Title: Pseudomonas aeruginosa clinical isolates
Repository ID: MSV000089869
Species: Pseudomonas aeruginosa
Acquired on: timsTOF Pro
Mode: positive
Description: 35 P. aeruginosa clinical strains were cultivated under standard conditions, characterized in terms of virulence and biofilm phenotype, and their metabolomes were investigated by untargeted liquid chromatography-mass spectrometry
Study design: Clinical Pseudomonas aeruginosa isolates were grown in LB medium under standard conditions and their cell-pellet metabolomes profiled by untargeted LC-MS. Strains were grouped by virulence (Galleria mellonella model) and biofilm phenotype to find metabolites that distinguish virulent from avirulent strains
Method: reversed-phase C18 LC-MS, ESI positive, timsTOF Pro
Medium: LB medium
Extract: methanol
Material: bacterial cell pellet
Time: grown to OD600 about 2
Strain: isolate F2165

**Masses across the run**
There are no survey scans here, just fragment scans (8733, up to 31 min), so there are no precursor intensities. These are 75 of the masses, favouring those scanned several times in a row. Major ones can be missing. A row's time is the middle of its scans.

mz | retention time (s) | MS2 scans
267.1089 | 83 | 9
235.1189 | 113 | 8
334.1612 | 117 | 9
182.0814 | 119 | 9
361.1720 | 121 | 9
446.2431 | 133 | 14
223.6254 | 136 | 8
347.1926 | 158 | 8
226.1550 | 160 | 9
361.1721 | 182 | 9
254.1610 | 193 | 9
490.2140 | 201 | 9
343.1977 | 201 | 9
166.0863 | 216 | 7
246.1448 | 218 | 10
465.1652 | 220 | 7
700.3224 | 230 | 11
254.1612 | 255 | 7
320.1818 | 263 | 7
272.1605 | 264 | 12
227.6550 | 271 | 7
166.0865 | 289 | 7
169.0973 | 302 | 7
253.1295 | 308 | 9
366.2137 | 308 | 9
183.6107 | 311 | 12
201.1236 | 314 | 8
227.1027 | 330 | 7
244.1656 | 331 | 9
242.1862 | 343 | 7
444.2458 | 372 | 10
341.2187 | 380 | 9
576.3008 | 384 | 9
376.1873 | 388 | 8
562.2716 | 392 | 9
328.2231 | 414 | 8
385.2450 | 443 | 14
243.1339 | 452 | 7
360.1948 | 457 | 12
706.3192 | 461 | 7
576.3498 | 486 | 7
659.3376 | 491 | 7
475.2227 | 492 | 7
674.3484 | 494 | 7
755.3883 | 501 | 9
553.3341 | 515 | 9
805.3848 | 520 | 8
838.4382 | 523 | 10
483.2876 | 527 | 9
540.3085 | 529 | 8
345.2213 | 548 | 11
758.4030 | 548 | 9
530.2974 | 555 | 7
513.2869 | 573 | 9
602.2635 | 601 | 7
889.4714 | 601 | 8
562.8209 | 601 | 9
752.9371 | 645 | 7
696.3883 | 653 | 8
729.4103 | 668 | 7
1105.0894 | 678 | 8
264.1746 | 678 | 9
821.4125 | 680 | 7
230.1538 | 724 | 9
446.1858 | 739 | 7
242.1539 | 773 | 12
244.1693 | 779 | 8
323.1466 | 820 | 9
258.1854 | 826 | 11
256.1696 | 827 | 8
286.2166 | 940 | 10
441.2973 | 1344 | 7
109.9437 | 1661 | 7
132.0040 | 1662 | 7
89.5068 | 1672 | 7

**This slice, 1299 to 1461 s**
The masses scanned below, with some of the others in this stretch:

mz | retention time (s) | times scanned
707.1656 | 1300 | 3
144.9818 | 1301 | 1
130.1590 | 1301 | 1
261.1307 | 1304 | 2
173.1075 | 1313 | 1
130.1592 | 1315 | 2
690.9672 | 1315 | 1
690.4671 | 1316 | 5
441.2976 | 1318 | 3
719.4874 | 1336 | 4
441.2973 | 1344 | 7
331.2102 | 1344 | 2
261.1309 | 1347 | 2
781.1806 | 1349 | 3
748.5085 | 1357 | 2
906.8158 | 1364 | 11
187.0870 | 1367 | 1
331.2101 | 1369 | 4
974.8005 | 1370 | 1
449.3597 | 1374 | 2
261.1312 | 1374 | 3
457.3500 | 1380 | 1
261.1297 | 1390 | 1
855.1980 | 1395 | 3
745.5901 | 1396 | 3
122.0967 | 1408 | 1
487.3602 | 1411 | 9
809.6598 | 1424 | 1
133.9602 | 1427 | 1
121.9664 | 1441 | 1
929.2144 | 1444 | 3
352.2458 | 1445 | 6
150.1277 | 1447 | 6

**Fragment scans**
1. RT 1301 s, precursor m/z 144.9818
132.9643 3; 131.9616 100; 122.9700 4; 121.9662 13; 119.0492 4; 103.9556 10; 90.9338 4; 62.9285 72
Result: Reads as inorganic or metal-containing ion. Estimated probability 0.80.

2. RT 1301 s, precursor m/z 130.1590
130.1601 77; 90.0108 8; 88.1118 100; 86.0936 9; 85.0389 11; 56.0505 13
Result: Composition C8H20N+; not identified further. Estimated probability 1.00. Likely class: Organonitrogen compounds.
Annotated peaks: 88.1118 C5H14N+ (C3H6 lost); 130.1601 precursor

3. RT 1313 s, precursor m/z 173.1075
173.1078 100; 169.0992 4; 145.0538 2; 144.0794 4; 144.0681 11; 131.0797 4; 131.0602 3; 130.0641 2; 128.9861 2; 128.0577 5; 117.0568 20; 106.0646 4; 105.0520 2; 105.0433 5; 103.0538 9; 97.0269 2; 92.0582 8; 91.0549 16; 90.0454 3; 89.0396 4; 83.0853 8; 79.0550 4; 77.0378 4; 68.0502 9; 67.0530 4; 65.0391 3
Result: Composition C11H13N2+; not identified further. Estimated probability 0.98.
Annotated peaks: 65.0391 C5H5+; 68.0502 C4H6N+; 77.0378 C6H5+ (C5H8N2 lost); 79.0550 C6H7+ (C5H6N2 lost); 89.0396 C7H5+ (C4H8N2 lost); 91.0549 C7H7+ (C4H6N2 lost); 103.0538 C8H7+ (C3H6N2 lost); 106.0646 C7H8N+ (C4H5N lost); 117.0568 C8H7N+•; 131.0602 C8H7N2+ (C3H6 lost); 144.0681 C9H8N2+•; 173.1078 precursor

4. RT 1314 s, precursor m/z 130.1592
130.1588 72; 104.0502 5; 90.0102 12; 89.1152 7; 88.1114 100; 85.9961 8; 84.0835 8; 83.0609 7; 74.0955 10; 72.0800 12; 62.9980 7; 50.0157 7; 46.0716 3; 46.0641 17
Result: Composition C8H20N+; not identified further. Estimated probability 0.98. Likely class: Organonitrogen compounds. A better scan would help confirm this.
Annotated peaks: 72.0800 C4H10N+ (C4H10 lost); 88.1114 C5H14N+ (C3H6 lost); 130.1588 precursor

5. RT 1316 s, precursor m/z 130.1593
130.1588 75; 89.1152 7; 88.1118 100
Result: Composition C8H20N+; not identified further. Estimated probability 0.99.
Annotated peaks: 88.1118 C5H14N+ (C3H6 lost); 130.1588 precursor

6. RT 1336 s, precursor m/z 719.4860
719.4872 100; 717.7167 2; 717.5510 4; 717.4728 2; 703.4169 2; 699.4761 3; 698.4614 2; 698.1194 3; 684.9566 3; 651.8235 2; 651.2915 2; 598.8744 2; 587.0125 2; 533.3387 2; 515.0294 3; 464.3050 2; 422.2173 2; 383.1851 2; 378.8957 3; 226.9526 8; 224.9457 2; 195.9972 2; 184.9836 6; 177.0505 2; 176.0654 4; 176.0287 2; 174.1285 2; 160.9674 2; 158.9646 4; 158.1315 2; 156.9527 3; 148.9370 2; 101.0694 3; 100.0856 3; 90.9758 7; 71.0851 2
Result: Ion formula probably C38H72O10P+. A better scan would help confirm this.

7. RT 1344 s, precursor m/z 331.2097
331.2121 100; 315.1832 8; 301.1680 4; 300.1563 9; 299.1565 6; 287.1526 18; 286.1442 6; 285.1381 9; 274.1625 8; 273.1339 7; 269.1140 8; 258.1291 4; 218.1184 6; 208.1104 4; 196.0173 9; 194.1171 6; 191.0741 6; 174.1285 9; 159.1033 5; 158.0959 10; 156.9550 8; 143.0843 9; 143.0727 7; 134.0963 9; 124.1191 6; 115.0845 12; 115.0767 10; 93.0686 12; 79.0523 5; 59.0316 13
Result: Low-mass fragments fit 174.1285 C12H16N+, 134.0963 C9H12N+. No formula scored well. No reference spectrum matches.

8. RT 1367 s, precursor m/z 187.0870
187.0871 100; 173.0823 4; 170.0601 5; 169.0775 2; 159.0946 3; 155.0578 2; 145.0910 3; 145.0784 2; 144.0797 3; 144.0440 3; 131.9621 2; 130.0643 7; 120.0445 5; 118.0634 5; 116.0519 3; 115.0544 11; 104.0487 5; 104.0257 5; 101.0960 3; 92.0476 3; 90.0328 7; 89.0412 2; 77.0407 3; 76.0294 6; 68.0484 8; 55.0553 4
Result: [M+H]+ of C11H10N2O; best candidate, uncertain: Deoxyvasicinone, O=c1c2ccccc2nc2n1CCC2.

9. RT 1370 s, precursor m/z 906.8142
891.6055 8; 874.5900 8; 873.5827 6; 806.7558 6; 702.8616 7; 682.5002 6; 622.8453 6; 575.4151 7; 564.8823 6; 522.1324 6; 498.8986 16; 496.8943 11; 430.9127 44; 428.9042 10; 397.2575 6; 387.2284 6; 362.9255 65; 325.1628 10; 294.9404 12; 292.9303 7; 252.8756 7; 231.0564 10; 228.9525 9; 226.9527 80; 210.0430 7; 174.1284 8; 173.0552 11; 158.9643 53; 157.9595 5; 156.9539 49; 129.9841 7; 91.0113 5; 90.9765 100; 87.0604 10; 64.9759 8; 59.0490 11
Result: Low-mass fragments fit 174.1284 C12H16N+, 173.0552 C6H9N2O4+, 59.0490 C3H7O+. No formula scored well. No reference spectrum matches.

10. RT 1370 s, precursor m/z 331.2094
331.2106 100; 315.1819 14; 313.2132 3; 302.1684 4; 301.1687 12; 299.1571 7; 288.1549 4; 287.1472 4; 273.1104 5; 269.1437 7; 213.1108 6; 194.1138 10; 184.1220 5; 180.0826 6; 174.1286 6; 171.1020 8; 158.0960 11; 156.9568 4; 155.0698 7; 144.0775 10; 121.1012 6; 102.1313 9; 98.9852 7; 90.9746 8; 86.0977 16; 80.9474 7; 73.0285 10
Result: Low-mass fragments fit 174.1286 C12H16N+, 121.1012 C9H13+, 73.0285 C3H5O2+. No formula scored well. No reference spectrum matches.

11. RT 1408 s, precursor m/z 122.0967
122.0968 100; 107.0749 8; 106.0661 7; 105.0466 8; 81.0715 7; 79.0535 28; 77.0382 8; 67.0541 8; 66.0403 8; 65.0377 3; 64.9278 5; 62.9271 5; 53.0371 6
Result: C8H12N+; most likely C8H11N as [M+H]+. No structure assigned. A better scan would help confirm this. Estimated probability 0.84.
Chance of each structure for C8H11N [M+H]+: 2,4,6-Trimethylpyridine, Cc1cc(C)nc(C)c1, p=0.27; 2,3,6-trimethylpyridine, Cc1ccc(C)c(C)n1, p=0.04; not listed, p=0.69
Annotated peaks: 65.0377 C5H5+ (C3H7N lost); 67.0541 C5H7+ (C3H5N lost); 77.0382 C6H5+ (C2H7N lost); 79.0535 C6H7+ (C2H5N lost); 106.0661 C7H8N+ (CH4 lost); 122.0968 precursor

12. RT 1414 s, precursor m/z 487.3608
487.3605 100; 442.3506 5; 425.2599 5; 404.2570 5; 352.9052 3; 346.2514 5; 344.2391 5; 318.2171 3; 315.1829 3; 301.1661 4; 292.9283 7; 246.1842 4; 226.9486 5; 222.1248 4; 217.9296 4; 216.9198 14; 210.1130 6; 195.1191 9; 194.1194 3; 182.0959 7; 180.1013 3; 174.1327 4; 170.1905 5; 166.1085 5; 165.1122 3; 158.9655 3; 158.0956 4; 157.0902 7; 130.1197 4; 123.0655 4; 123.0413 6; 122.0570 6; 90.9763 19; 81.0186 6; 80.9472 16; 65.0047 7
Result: Low-mass fragments fit 170.1905 C11H24N+, 123.0655 C4H11O4+. No formula scored well. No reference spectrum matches.

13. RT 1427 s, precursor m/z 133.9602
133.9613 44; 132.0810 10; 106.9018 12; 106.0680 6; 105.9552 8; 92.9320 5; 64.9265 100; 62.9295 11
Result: Reads as inorganic or metal-containing ion. Estimated probability 0.65.

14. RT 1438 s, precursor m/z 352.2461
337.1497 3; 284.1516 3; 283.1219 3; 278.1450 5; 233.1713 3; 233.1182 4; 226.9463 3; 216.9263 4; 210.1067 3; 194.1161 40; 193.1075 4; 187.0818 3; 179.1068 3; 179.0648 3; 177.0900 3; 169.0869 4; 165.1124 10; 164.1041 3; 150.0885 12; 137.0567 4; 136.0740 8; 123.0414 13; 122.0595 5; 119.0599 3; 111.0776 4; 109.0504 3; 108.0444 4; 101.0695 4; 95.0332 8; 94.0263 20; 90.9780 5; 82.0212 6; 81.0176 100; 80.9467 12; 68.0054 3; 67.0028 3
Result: C18H35NNaO4+; most likely C18H35NO4 as [M+Na]+. No structure assigned. Estimated probability 0.74.
Chance of each structure for C18H35NO4 [M+Na]+: CCCCCCCCC1OOC(CCCCCCCC(N)=O)O1 (in silico), p=0.19; not listed, p=0.81
Annotated peaks: 94.0263 C3H5NNaO+; 95.0332 C2H7O4+; 108.0444 C6H6NO+; 122.0595 C7H8NO+; 123.0414 C5H8NaO2+; 136.0740 C6H11NNaO+; 137.0567 C6H10NaO2+; 150.0885 C7H13NNaO+; 165.1124 C7H17O4+; 169.0869 C9H13O3+; 194.1161 C9H17NNaO2+

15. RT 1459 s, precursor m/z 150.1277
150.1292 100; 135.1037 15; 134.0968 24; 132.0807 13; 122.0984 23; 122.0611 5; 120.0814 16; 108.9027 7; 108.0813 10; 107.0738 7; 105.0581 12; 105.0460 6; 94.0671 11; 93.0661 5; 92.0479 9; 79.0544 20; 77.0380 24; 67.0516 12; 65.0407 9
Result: Composition C10H16N+; not identified further. Estimated probability 0.96.
Annotated peaks: 77.0380 C6H5+ (C4H11N lost); 79.0544 C6H7+ (C4H9N lost); 107.0738 C7H9N+•; 108.0813 C7H10N+ (C3H6 lost); 120.0814 C8H10N+ (C2H6 lost); 134.0968 C9H12N+ (CH4 lost); 135.1037 C9H13N+•; 150.1292 precursor

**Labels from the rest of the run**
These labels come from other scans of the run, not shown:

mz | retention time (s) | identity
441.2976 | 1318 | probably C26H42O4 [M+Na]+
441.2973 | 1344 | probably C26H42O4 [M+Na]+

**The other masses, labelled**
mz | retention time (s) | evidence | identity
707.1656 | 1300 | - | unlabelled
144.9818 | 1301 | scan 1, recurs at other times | probably an inorganic or metal-containing ion (perhaps background, or a peak's tail)
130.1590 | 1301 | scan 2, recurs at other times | C8H20N+ (perhaps background, or a peak's tail)
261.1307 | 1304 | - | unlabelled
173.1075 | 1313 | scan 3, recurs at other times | C11H13N2+ (perhaps background, or a peak's tail)
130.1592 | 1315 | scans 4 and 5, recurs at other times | probably C8H20N+ (perhaps background, or a peak's tail)
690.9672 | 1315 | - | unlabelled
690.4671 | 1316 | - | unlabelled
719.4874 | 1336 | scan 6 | tentatively C38H72O10P+
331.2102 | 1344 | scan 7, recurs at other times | unlabelled (perhaps background, or a peak's tail)
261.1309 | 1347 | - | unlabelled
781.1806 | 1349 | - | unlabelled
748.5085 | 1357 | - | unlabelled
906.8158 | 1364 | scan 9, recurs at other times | unlabelled (perhaps background, or a peak's tail)
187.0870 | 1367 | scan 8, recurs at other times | tentatively Deoxyvasicinone, C11H10N2O [M+H]+ (perhaps background, or a peak's tail)
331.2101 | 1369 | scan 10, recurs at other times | unlabelled (perhaps background, or a peak's tail)
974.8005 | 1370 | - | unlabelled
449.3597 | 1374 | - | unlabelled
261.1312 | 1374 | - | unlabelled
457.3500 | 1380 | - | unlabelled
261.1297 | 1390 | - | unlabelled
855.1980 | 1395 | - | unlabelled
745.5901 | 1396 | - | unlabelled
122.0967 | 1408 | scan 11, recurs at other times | probably C8H11N [M+H]+ (perhaps background, or a peak's tail)
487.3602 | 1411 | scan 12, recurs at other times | unlabelled (perhaps background, or a peak's tail)
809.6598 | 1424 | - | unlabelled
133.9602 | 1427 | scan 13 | probably an inorganic or metal-containing ion
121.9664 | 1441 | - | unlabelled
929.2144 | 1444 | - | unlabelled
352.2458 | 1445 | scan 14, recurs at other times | probably C18H35NO4 [M+Na]+ (perhaps background, or a peak's tail)
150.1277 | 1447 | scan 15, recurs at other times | C10H16N+ (perhaps background, or a peak's tail)